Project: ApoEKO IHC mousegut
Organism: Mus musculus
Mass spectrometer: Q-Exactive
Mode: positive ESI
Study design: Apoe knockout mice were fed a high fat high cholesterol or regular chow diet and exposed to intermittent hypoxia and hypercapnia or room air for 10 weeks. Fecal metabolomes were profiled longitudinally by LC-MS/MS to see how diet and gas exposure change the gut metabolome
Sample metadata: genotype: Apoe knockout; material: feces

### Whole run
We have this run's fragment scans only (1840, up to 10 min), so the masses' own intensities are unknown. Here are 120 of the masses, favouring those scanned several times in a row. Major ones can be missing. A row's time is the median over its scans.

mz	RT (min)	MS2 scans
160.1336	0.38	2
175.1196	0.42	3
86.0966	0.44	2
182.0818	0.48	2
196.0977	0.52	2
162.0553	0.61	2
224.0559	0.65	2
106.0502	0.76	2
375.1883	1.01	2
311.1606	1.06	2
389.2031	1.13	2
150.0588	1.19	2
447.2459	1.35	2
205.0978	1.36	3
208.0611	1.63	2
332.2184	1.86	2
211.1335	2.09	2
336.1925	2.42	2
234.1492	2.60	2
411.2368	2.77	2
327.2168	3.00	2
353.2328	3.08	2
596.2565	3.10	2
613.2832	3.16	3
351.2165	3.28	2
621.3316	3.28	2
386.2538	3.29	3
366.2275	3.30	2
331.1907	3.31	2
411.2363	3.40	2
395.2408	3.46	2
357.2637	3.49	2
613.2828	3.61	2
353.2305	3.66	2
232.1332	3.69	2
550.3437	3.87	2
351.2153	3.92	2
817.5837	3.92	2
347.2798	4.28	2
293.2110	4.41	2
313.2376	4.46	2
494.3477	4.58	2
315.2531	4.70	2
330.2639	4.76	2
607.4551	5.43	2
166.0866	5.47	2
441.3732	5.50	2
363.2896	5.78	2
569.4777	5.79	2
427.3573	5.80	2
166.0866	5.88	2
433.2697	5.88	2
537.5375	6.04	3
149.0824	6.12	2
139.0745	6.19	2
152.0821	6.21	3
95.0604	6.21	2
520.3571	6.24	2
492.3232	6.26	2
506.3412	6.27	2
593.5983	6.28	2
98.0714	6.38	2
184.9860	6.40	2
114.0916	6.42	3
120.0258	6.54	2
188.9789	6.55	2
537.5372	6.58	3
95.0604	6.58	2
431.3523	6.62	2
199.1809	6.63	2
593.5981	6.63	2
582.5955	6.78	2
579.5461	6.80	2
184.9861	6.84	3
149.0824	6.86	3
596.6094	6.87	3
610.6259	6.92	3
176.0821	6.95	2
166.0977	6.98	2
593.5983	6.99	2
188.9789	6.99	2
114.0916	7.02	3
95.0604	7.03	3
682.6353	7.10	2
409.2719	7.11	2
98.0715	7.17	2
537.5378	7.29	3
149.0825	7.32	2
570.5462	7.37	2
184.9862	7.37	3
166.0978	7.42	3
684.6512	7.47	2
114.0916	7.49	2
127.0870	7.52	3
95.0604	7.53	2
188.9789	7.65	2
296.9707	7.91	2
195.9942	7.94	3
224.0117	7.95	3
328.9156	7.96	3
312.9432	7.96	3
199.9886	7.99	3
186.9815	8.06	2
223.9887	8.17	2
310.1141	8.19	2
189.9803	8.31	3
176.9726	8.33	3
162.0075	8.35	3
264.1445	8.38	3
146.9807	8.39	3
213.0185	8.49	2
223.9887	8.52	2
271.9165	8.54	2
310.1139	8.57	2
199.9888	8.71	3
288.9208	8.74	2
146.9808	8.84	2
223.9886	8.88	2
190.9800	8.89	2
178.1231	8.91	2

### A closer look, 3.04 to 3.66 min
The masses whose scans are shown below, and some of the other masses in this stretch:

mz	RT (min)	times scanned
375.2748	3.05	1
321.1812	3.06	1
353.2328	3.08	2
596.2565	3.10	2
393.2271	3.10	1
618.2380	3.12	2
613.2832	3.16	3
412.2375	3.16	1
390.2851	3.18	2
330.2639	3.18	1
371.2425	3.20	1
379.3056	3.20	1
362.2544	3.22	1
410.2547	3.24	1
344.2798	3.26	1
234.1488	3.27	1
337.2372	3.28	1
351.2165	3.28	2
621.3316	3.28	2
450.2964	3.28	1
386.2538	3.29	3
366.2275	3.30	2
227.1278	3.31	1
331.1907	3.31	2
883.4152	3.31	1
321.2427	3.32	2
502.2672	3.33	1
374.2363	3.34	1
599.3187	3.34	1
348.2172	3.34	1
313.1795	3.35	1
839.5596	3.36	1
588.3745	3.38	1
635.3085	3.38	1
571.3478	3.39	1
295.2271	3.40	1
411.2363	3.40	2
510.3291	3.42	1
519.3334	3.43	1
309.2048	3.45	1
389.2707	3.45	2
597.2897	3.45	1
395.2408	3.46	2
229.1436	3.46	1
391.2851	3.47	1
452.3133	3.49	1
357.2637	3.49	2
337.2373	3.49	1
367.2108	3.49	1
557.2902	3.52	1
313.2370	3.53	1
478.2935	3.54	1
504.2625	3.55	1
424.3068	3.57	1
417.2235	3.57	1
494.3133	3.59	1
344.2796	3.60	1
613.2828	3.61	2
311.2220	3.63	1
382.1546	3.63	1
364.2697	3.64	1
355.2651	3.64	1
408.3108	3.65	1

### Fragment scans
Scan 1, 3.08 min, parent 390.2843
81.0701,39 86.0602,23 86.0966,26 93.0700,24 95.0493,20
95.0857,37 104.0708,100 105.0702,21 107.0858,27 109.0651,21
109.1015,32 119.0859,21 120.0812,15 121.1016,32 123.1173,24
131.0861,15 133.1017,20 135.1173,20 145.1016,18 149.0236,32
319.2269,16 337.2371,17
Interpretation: Tentative formulas, best first: C20H40NO6+, score 0.52. Under C20H40NO6+: assigned product ions: 337.2371 C20H33O4+, 319.2269 C20H31O3+, 149.0236 C8H5O3+, 145.1016 C11H13+, 135.1173 C10H15+, 133.1017 C10H13+, 131.0861 C10H11+, 123.1173 C9H15+, 119.0859 C9H11+, 109.1015 C8H13+, 109.0651 C7H9O+, 107.0858 C8H11+, 105.0702 C8H9+, 95.0857 C7H11+, 95.0493 C6H7O+, 93.0700 C7H9+, 81.0701 C6H9+. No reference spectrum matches.

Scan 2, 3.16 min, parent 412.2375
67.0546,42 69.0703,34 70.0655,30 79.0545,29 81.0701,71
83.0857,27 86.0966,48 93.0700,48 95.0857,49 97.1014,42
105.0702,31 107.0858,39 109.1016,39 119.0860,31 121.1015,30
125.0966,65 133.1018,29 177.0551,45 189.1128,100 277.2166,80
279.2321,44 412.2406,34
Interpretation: Tentative composition C18H38NO7S+. This scan alone may not settle the call.
Peak assignments:
- 412.2406 C18H38NO7S+ (precursor)
- 189.1128 C9H17O4+
- 177.0551 C10H9O3+
- 133.1018 C10H13+
- 125.0966 C8H13O+
- 119.0860 C9H11+
- 109.1016 C8H13+
- 107.0858 C8H11+
- 105.0702 C8H9+
- 97.1014 C7H13+
- 95.0857 C7H11+
- 93.0700 C7H9+
- 83.0857 C6H11+
- 81.0701 C6H9+
- 79.0545 C6H7+
- 69.0703 C5H9+
- 67.0546 C5H7+

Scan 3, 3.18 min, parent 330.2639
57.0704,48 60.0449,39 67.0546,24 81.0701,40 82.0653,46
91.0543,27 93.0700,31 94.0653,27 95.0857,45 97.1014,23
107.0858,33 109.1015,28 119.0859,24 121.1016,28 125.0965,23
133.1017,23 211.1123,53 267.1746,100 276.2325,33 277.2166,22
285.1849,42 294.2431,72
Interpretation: Tentative composition C18H36NO4+.
Peak assignments:
- 294.2431 C18H32NO2+ (2 H2O lost)
- 277.2166 C18H29O2+ (2 H2O + NH3 lost)
- 276.2325 C18H30NO+ (3 H2O lost)
- 133.1017 C10H13+
- 125.0965 C8H13O+
- 119.0859 C9H11+
- 109.1015 C8H13+
- 107.0858 C8H11+
- 97.1014 C7H13+
- 95.0857 C7H11+
- 94.0653 C6H8N+
- 93.0700 C7H9+
- 91.0543 C7H7+
- 82.0653 C5H8N+
- 81.0701 C6H9+
- 67.0546 C5H7+
- 60.0449 C2H6NO+
- 57.0704 C4H9+

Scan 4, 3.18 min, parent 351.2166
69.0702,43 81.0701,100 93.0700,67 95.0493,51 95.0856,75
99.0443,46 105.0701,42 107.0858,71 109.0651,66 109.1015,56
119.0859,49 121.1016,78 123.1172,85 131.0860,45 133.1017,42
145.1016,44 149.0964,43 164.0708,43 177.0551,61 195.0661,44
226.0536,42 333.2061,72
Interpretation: Composition C20H31O5+; not identified further.
Peak assignments:
- 333.2061 C20H29O4+ (H2O lost)
- 195.0661 C10H11O4+
- 177.0551 C10H9O3+
- 149.0964 C10H13O+
- 145.1016 C11H13+
- 133.1017 C10H13+
- 131.0860 C10H11+
- 123.1172 C9H15+
- 119.0859 C9H11+
- 109.1015 C8H13+
- 109.0651 C7H9O+
- 107.0858 C8H11+
- 105.0701 C8H9+
- 99.0443 C5H7O2+
- 95.0856 C7H11+
- 95.0493 C6H7O+
- 93.0700 C7H9+
- 81.0701 C6H9+
- 69.0702 C5H9+

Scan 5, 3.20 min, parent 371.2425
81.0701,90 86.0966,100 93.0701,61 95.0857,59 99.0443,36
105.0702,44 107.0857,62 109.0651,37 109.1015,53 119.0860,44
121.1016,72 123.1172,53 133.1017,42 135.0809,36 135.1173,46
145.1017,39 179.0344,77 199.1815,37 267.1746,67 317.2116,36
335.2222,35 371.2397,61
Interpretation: Precursor loses 2 H2O to 335.2222, 3 H2O to 317.2116. Fragments with one fitting formula: 145.1017 C11H13+, 135.1173 C10H15+, 135.0809 C9H11O+, 133.1017 C10H13+, 123.1172 C9H15+, 119.0860 C9H11+, 109.1015 C8H13+, 109.0651 C7H9O+, 107.0857 C8H11+, 105.0702 C8H9+, 99.0443 C5H7O2+, 95.0857 C7H11+, 93.0701 C7H9+, 86.0966 C5H12N+, 81.0701 C6H9+. Commonly read as 86.0966 (leucine or isoleucine immonium), though other structures fit. No formula scored well. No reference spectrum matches.

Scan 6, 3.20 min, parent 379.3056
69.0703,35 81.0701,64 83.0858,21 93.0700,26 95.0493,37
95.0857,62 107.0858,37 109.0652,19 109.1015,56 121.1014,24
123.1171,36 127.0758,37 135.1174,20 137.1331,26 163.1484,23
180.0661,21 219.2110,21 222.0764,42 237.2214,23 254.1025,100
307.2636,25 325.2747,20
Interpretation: Precursor loses 3 H2O to 325.2747. Fragments with one fitting formula: 163.1484 C12H19+, 137.1331 C10H17+, 135.1174 C10H15+, 127.0758 C7H11O2+, 123.1171 C9H15+, 109.1015 C8H13+, 109.0652 C7H9O+, 107.0858 C8H11+, 95.0857 C7H11+, 95.0493 C6H7O+, 93.0700 C7H9+, 83.0858 C6H11+, 81.0701 C6H9+, 69.0703 C5H9+. No formula scored well. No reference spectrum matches.

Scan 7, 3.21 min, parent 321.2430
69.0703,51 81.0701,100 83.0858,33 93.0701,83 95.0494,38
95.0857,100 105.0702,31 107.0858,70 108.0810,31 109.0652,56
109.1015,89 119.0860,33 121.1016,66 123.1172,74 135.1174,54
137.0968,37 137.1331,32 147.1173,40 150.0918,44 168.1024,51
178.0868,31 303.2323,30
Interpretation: Composition C20H33O3+; not identified further.
Peak assignments:
- 303.2323 C20H31O2+ (H2O lost)
- 147.1173 C11H15+
- 137.1331 C10H17+
- 137.0968 C9H13O+
- 135.1174 C10H15+
- 123.1172 C9H15+
- 119.0860 C9H11+
- 109.1015 C8H13+
- 109.0652 C7H9O+
- 107.0858 C8H11+
- 105.0702 C8H9+
- 95.0857 C7H11+
- 95.0494 C6H7O+
- 93.0701 C7H9+
- 83.0858 C6H11+
- 81.0701 C6H9+
- 69.0703 C5H9+

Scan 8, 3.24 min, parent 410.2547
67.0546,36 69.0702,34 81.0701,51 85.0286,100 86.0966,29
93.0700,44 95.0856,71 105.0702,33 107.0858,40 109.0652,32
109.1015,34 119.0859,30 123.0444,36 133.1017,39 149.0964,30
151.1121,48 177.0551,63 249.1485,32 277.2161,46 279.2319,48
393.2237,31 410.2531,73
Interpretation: Tentative composition C22H36NO6+.
Peak assignments:
- 410.2531 C22H36NO6+ (precursor)
- 279.2319 C18H31O2+
- 277.2161 C18H29O2+
- 249.1485 C15H21O3+
- 177.0551 C10H9O3+
- 151.1121 C10H15O+
- 149.0964 C10H13O+
- 133.1017 C10H13+
- 123.0444 C7H7O2+
- 119.0859 C9H11+
- 109.1015 C8H13+
- 109.0652 C7H9O+
- 107.0858 C8H11+
- 105.0702 C8H9+
- 95.0856 C7H11+
- 93.0700 C7H9+
- 86.0966 C5H12N+
- 85.0286 C4H5O2+
- 81.0701 C6H9+
- 69.0702 C5H9+
- 67.0546 C5H7+

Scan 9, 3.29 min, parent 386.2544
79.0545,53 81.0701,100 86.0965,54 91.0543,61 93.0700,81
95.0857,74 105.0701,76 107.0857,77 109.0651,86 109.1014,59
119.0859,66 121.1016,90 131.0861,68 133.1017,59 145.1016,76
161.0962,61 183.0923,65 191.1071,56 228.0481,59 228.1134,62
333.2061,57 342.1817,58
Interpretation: Composition C20H36NO6+; not identified further.
Peak assignments:
- 333.2061 C20H29O4+ (2 H2O + NH3 lost)
- 191.1071 C12H15O2+
- 161.0962 C11H13O+
- 145.1016 C11H13+
- 133.1017 C10H13+
- 131.0861 C10H11+
- 119.0859 C9H11+
- 109.1014 C8H13+
- 109.0651 C7H9O+
- 107.0857 C8H11+
- 105.0701 C8H9+
- 95.0857 C7H11+
- 93.0700 C7H9+
- 91.0543 C7H7+
- 81.0701 C6H9+
- 79.0545 C6H7+

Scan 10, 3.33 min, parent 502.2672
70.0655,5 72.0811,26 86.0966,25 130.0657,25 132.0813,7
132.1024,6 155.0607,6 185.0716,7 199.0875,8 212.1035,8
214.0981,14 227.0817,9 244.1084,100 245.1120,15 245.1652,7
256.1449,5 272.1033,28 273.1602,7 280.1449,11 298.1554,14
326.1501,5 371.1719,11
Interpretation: Fragments with one fitting formula: 132.1024 C6H14NO2+, 132.0813 C9H10N+, 130.0657 C9H8N+, 86.0966 C5H12N+, 72.0811 C4H10N+, 70.0655 C4H8N+. Commonly read as 130.0657 (indole methylene), 86.0966 (leucine or isoleucine immonium), though other structures fit. No formula scored well. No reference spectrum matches.

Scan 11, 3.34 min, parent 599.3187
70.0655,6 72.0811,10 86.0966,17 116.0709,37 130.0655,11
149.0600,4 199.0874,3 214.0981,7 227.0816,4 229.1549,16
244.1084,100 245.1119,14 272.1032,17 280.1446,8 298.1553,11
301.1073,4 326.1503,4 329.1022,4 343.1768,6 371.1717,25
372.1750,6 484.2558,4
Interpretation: Fragments with one fitting formula: 130.0655 C9H8N+, 116.0709 C5H10NO2+, 86.0966 C5H12N+, 72.0811 C4H10N+, 70.0655 C4H8N+. Commonly read as 86.0966 (leucine or isoleucine immonium), though other structures fit. No formula scored well. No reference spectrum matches.

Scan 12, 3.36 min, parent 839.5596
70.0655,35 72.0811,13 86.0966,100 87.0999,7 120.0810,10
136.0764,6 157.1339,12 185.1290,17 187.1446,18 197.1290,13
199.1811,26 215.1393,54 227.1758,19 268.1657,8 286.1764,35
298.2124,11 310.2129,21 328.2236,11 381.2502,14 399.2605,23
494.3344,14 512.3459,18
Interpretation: Tentative composition C41H75N8O10+.
Peak assignments:
- 512.3459 C25H46N5O6+
- 328.2236 C16H30N3O4+
- 310.2129 C16H28N3O3+
- 298.2124 C15H28N3O3+
- 286.1764 C13H24N3O4+
- 268.1657 C13H22N3O3+
- 227.1758 C12H23N2O2+
- 215.1393 C10H19N2O3+
- 199.1811 C11H23N2O+
- 197.1290 C10H17N2O2+
- 187.1446 C9H19N2O2+
- 185.1290 C9H17N2O2+
- 157.1339 C8H17N2O+
- 136.0764 C8H10NO+
- 120.0810 C8H10N+
- 86.0966 C5H12N+
- 72.0811 C4H10N+
- 70.0655 C4H8N+

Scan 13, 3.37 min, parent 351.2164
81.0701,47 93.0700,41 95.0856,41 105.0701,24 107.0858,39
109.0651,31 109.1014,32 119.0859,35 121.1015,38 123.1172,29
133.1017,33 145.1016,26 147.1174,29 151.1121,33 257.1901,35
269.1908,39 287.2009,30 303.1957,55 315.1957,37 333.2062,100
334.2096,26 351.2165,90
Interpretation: Likely formula C20H30O5 ([M+H]+, ion C20H31O5+).
Peak assignments:
- 351.2165 C20H31O5+ (precursor)
- 333.2062 C20H29O4+ (H2O lost)
- 315.1957 C20H27O3+ (2 H2O lost)
- 303.1957 C19H27O3+ (CH4O2 lost)
- 287.2009 C19H27O2+ (CH2O2 + H2O lost)
- 269.1908 C19H25O+
- 257.1901 C18H25O+ (C2H6O4 lost)
- 151.1121 C10H15O+
- 147.1174 C11H15+
- 145.1016 C11H13+
- 133.1017 C10H13+
- 123.1172 C9H15+
- 119.0859 C9H11+
- 109.1014 C8H13+
- 109.0651 C7H9O+
- 107.0858 C8H11+
- 105.0701 C8H9+
- 95.0856 C7H11+
- 93.0700 C7H9+
- 81.0701 C6H9+
Candidates for C20H30O5 [M+H]+, with the chance of each:
- CC1C2=CC(=O)OC2(O)CC2C1C(O)CC1C(C)(CO)CCCC21C 26%
- CC1(C(=O)O)CCCC2(C)C1CCC13CC(=O)C(CO)(CCC12O)C3 4%
- none of these 70%

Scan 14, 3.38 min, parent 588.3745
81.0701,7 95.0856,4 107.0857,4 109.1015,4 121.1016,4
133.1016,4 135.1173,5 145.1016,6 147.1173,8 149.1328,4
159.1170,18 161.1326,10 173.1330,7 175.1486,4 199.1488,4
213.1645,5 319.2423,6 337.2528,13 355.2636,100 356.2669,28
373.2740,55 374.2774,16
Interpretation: Likely formula C30H50O10 ([M+NH4]+, ion C30H54NO10+). Much of the strong signal is not assigned to this ion.

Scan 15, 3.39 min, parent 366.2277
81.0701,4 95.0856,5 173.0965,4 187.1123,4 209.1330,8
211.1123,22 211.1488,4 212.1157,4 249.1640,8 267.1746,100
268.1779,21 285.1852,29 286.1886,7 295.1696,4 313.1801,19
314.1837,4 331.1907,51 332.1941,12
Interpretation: Likely formula C20H28O5 ([M+NH4]+, ion C20H32NO5+). Class: Prenol lipids.
Peak assignments:
- 331.1907 C20H27O4+ (H2O + NH3 lost)
- 313.1801 C20H25O3+ (2 H2O + NH3 lost)
- 285.1852 C19H25O2+
- 267.1746 C19H23O+
- 249.1640 C19H21+
- 95.0856 C7H11+

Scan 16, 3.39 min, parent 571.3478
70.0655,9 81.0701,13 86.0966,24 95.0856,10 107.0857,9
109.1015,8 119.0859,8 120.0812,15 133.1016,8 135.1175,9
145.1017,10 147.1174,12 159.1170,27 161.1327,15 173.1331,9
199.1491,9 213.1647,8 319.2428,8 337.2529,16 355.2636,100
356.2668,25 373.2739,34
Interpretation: Appears at about the same time as scan 14, and the two masses fit one molecule, C30H50O10, as [M+NH4]+ there and [M+H]+ here. Without that clue: Fragments with one fitting formula: 173.1331 C13H17+, 161.1327 C12H17+, 159.1170 C12H15+, 147.1174 C11H15+, 145.1017 C11H13+, 135.1175 C10H15+, 133.1016 C10H13+, 120.0812 C8H10N+, 119.0859 C9H11+, 109.1015 C8H13+, 107.0857 C8H11+, 95.0856 C7H11+, 86.0966 C5H12N+, 81.0701 C6H9+, 70.0655 C4H8N+. Commonly read as 120.0812 (phenylalanine immonium), 86.0966 (leucine or isoleucine immonium), though other structures fit. No formula scored well. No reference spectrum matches.

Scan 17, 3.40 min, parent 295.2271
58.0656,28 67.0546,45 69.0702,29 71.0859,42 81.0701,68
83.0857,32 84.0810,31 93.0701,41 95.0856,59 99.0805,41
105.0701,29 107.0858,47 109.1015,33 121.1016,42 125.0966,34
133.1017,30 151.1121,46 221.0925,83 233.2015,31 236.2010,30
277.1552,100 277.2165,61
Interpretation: Precursor loses H2O to 277.2165. Fragments with one fitting formula: 151.1121 C10H15O+, 133.1017 C10H13+, 125.0966 C8H13O+, 109.1015 C8H13+, 107.0858 C8H11+, 105.0701 C8H9+, 99.0805 C6H11O+, 95.0856 C7H11+, 93.0701 C7H9+, 84.0810 C5H10N+, 83.0857 C6H11+, 81.0701 C6H9+, 71.0859 C5H11+, 69.0702 C5H9+, 67.0546 C5H7+, 58.0656 C3H8N+. Commonly read as 84.0810 (lysine or pipecolate immonium), though other structures fit. No formula scored well. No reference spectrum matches.

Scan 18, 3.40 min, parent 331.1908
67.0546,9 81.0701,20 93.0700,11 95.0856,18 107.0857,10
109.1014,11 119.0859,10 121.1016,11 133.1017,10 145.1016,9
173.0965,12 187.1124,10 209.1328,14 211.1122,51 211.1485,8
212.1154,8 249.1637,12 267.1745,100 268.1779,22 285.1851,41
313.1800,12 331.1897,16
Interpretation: Elutes with scan 15, and the two masses fit one molecule, C20H28O5, as [M+NH4]+ there and [M+H-H2O]+ here. So this ion is probably C20H27O4+.
Peak assignments:
- 331.1897 C20H27O4+ (precursor)
- 313.1800 C20H25O3+ (H2O lost)
- 285.1851 C19H25O2+ (CH2O2 lost)
- 267.1745 C19H23O+ (CH2O2 + H2O lost)
- 249.1637 C19H21+
- 211.1485 C16H19+
- 211.1122 C15H15O+
- 209.1328 C16H17+
- 187.1124 C13H15O+
- 173.0965 C12H13O+
- 145.1016 C11H13+
- 133.1017 C10H13+
- 119.0859 C9H11+
- 109.1014 C8H13+
- 107.0857 C8H11+
- 95.0856 C7H11+
- 93.0700 C7H9+
- 81.0701 C6H9+
- 67.0546 C5H7+

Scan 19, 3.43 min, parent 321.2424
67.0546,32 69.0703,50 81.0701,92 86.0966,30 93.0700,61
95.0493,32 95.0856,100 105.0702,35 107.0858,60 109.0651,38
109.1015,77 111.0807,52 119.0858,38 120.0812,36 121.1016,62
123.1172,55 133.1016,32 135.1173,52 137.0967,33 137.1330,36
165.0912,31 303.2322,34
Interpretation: Precursor loses H2O to 303.2322. Fragments with one fitting formula: 137.1330 C10H17+, 137.0967 C9H13O+, 135.1173 C10H15+, 133.1016 C10H13+, 123.1172 C9H15+, 120.0812 C8H10N+, 119.0858 C9H11+, 111.0807 C7H11O+, 109.1015 C8H13+, 109.0651 C7H9O+, 107.0858 C8H11+, 105.0702 C8H9+, 95.0856 C7H11+, 95.0493 C6H7O+, 93.0700 C7H9+, 86.0966 C5H12N+, 81.0701 C6H9+, 69.0703 C5H9+, 67.0546 C5H7+. Commonly read as 120.0812 (phenylalanine immonium), 86.0966 (leucine or isoleucine immonium), though other structures fit. No formula scored well. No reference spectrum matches.

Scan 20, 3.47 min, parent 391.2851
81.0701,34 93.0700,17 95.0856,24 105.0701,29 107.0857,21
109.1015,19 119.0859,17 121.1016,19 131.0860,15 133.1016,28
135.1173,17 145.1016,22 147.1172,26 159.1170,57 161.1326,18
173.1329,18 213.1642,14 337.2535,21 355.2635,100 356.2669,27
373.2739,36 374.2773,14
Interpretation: Composition C24H39O4+; not identified further. Class: Steroids and steroid derivatives.
Peak assignments:
- 373.2739 C24H37O3+ (H2O lost)
- 355.2635 C24H35O2+ (2 H2O lost)
- 337.2535 C24H33O+ (3 H2O lost)
- 213.1642 C16H21+
- 173.1329 C13H17+
- 161.1326 C12H17+
- 159.1170 C12H15+
- 147.1172 C11H15+
- 145.1016 C11H13+
- 135.1173 C10H15+
- 133.1016 C10H13+
- 131.0860 C10H11+
- 119.0859 C9H11+
- 109.1015 C8H13+
- 107.0857 C8H11+
- 105.0701 C8H9+
- 95.0856 C7H11+
- 93.0700 C7H9+
- 81.0701 C6H9+

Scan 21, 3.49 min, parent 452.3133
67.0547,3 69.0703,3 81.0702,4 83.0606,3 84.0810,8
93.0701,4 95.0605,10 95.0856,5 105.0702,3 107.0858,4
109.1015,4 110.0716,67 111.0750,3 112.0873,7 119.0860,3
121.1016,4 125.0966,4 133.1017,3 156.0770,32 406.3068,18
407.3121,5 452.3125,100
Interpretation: Likely formula C24H41N3O5 ([M+H]+, ion C24H42N3O5+). Class: Carboxylic acids and derivatives.
Peak assignments:
- 452.3125 C24H42N3O5+ (precursor)
- 406.3068 C23H40N3O3+ (CH2O2 lost)
- 156.0770 C6H10N3O2+
- 133.1017 C10H13+
- 125.0966 C8H13O+
- 119.0860 C9H11+
- 112.0873 C5H10N3+
- 110.0716 C5H8N3+
- 109.1015 C8H13+
- 107.0858 C8H11+
- 105.0702 C8H9+
- 95.0856 C7H11+
- 95.0605 C5H7N2+
- 93.0701 C7H9+
- 84.0810 C5H10N+
- 83.0606 C4H7N2+
- 81.0702 C6H9+
- 69.0703 C5H9+
- 67.0547 C5H7+
Candidates for C24H41N3O5 [M+H]+, with the chance of each:
- O=C(O)CCCCCCCCCCCCCCCCC(=O)NC(Cc1cnc[nH]1)C(=O)O (in silico) 12%
- O=C(CCCCCCCC1OC1CCCCCCCCO)NC(Cc1cnc[nH]1)C(=O)O (in silico) 4%
- none of these 84%

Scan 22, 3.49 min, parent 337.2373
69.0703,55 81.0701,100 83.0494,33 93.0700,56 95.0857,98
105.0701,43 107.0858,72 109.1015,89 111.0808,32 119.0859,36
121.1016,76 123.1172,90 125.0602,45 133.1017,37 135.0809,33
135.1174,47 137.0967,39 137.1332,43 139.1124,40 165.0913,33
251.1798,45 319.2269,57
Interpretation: Composition C20H33O4+; not identified further.
Peak assignments:
- 319.2269 C20H31O3+ (H2O lost)
- 251.1798 C19H23+
- 165.0913 C10H13O2+
- 139.1124 C9H15O+
- 137.1332 C10H17+
- 137.0967 C9H13O+
- 135.1174 C10H15+
- 135.0809 C9H11O+
- 133.1017 C10H13+
- 125.0602 C7H9O2+
- 123.1172 C9H15+
- 119.0859 C9H11+
- 111.0808 C7H11O+
- 109.1015 C8H13+
- 107.0858 C8H11+
- 105.0701 C8H9+
- 95.0857 C7H11+
- 93.0700 C7H9+
- 83.0494 C5H7O+
- 81.0701 C6H9+
- 69.0703 C5H9+

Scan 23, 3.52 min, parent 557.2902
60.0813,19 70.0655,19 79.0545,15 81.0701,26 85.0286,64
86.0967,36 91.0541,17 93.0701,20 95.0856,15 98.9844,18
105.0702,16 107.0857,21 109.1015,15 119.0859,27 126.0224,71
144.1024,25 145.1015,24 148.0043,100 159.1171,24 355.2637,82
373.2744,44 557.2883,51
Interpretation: Fragments with one fitting formula: 159.1171 C12H15+, 145.1015 C11H13+, 144.1024 C7H14NO2+, 119.0859 C9H11+, 109.1015 C8H13+, 107.0857 C8H11+, 105.0702 C8H9+, 95.0856 C7H11+, 93.0701 C7H9+, 91.0541 C7H7+, 86.0967 C5H12N+, 85.0286 C4H5O2+, 81.0701 C6H9+, 79.0545 C6H7+, 70.0655 C4H8N+, 60.0813 C3H10N+. Commonly read as 91.0541 (benzyl or tropylium), 86.0967 (leucine or isoleucine immonium), 85.0286 (the acylcarnitine marker), though other structures fit. No formula scored well. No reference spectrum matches.

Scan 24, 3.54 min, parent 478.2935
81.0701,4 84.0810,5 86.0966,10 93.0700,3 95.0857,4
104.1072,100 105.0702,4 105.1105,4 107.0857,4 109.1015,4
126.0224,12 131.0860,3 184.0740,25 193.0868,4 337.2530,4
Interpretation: Fragments with one fitting formula: 104.1072 C5H14NO+, 86.0966 C5H12N+. Commonly read as 104.1072 (choline), though other structures fit. Tentative formulas, best first: C23H45NO7P+, score 0.49. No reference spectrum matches.

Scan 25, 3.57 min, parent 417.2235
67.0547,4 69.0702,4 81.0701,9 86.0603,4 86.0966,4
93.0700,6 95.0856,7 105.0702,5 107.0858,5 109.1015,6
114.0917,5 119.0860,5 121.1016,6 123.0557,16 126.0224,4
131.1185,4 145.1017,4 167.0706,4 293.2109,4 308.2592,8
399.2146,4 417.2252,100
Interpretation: Precursor loses H2O to 399.2146. Fragments with one fitting formula: 145.1017 C11H13+, 131.1185 C6H15N2O+, 123.0557 C6H7N2O+, 119.0860 C9H11+, 114.0917 C6H12NO+, 109.1015 C8H13+, 107.0858 C8H11+, 105.0702 C8H9+, 95.0856 C7H11+, 93.0700 C7H9+, 86.0966 C5H12N+, 86.0603 C4H8NO+, 81.0701 C6H9+, 69.0702 C5H9+, 67.0547 C5H7+. Commonly read as 86.0966 (leucine or isoleucine immonium), though other structures fit. No formula scored well. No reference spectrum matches.

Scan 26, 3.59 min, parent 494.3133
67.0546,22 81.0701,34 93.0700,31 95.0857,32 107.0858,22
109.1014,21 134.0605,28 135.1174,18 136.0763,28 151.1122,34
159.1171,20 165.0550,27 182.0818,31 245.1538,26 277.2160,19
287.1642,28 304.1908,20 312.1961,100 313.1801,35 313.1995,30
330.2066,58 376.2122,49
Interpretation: Tentative composition C27H44NO7+. This scan alone may not settle the call.
Peak assignments:
- 376.2122 C21H30NO5+
- 330.2066 C20H28NO3+
- 304.1908 C18H26NO3+
- 287.1642 C18H23O3+
- 277.2160 C18H29O2+
- 245.1538 C16H21O2+
- 182.0818 C9H12NO3+
- 165.0550 C9H9O3+
- 159.1171 C12H15+
- 151.1122 C10H15O+
- 136.0763 C8H10NO+
- 135.1174 C10H15+
- 134.0605 C8H8NO+
- 109.1014 C8H13+
- 107.0858 C8H11+
- 95.0857 C7H11+
- 93.0700 C7H9+
- 81.0701 C6H9+
- 67.0546 C5H7+

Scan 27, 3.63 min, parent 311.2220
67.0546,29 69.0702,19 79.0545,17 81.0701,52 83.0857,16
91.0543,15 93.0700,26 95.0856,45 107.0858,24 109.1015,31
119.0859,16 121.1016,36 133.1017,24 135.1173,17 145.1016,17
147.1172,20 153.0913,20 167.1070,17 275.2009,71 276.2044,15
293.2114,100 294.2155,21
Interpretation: Composition C18H31O4+; not identified further. Class: Fatty Acyls.
Peak assignments:
- 293.2114 C18H29O3+ (H2O lost)
- 275.2009 C18H27O2+ (2 H2O lost)
- 167.1070 C10H15O2+
- 153.0913 C9H13O2+
- 147.1172 C11H15+
- 145.1016 C11H13+
- 135.1173 C10H15+
- 133.1017 C10H13+
- 119.0859 C9H11+
- 109.1015 C8H13+
- 107.0858 C8H11+
- 95.0856 C7H11+
- 93.0700 C7H9+
- 91.0543 C7H7+
- 83.0857 C6H11+
- 81.0701 C6H9+
- 79.0545 C6H7+
- 69.0702 C5H9+
- 67.0546 C5H7+

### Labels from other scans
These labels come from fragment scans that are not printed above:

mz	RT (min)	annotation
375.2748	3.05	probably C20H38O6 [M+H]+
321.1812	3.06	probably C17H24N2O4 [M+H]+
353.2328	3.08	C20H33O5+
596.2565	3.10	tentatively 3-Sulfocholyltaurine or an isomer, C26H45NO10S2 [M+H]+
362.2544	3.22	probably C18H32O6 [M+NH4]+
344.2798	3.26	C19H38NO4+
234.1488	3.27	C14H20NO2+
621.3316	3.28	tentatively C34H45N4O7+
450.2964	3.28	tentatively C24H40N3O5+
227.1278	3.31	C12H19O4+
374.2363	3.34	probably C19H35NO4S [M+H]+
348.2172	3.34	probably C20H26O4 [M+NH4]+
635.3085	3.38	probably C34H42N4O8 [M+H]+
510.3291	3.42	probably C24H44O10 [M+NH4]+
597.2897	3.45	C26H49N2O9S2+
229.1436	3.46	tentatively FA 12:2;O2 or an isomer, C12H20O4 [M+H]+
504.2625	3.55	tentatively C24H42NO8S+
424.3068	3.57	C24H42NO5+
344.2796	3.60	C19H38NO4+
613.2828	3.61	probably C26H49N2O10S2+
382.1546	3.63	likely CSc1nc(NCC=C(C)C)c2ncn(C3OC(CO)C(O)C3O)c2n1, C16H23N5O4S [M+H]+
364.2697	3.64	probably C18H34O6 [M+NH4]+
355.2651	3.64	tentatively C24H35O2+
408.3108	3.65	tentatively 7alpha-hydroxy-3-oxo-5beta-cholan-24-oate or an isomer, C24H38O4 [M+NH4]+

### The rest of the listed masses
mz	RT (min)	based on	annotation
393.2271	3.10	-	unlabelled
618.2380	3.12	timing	probably [M+Na]+ of the molecule that gives 596.2565 (tentatively 3-Sulfocholyltaurine or an isomer)
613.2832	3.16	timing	probably [M+NH4]+ of the molecule that gives 596.2565 (tentatively 3-Sulfocholyltaurine or an isomer)
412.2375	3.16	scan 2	tentatively C18H38NO7S+
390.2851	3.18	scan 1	unlabelled
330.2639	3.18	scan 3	tentatively C18H36NO4+
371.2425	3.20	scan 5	unlabelled
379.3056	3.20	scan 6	unlabelled
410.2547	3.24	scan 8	tentatively C22H36NO6+
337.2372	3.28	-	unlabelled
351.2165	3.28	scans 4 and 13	probably C20H30O5 [M+H]+
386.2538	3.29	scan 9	C20H36NO6+
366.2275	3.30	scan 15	probably C20H28O5 [M+NH4]+
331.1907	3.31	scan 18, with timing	probably [M+H-H2O]+ of the molecule that gives 366.2275 (C20H28O5)
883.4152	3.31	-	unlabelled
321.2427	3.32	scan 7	C20H33O3+
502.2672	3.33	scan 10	unlabelled
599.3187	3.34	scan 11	unlabelled
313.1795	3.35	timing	probably [M+H-2H2O]+ of the molecule that gives 366.2275 (C20H28O5)
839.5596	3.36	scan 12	tentatively C41H75N8O10+
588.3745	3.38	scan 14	probably C30H50O10 [M+NH4]+ (the spectrum may be mixed)
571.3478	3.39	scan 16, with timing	probably [M+H]+ of the molecule that gives 588.3745 (C30H50O10)
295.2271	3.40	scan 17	unlabelled
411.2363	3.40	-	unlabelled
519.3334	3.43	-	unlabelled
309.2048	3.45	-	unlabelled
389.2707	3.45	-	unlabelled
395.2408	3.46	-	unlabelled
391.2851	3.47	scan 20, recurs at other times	C24H39O4+ (perhaps background, or a peak's tail)
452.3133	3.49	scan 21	probably C24H41N3O5 [M+H]+
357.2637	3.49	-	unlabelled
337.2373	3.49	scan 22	C20H33O4+
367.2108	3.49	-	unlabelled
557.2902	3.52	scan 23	unlabelled
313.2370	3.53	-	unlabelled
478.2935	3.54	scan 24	unlabelled
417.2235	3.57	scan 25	unlabelled
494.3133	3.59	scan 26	tentatively C27H44NO7+
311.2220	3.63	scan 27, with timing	probably [M+H-2H2O]+ of the molecule that gives 364.2697 (C18H34O6)

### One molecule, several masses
- At 3.10 min, 3 masses probably come from one molecule, tentatively 3-Sulfocholyltaurine or an isomer (C26H45NO10S2): 596.2565 [M+H]+, 618.2380 [M+Na]+ and 613.2832 [M+NH4]+.
- At 3.30 min, 3 masses probably come from one molecule, C20H28O5: 366.2275 [M+NH4]+, 331.1907 [M+H-H2O]+ and 313.1795 [M+H-2H2O]+.
- At 3.38 min, 2 masses probably come from one molecule, C30H50O10: 588.3745 [M+NH4]+ and 571.3478 [M+H]+.
- At 3.64 min, 2 masses probably come from one molecule, C18H34O6: 364.2697 [M+NH4]+ and 311.2220 [M+H-2H2O]+.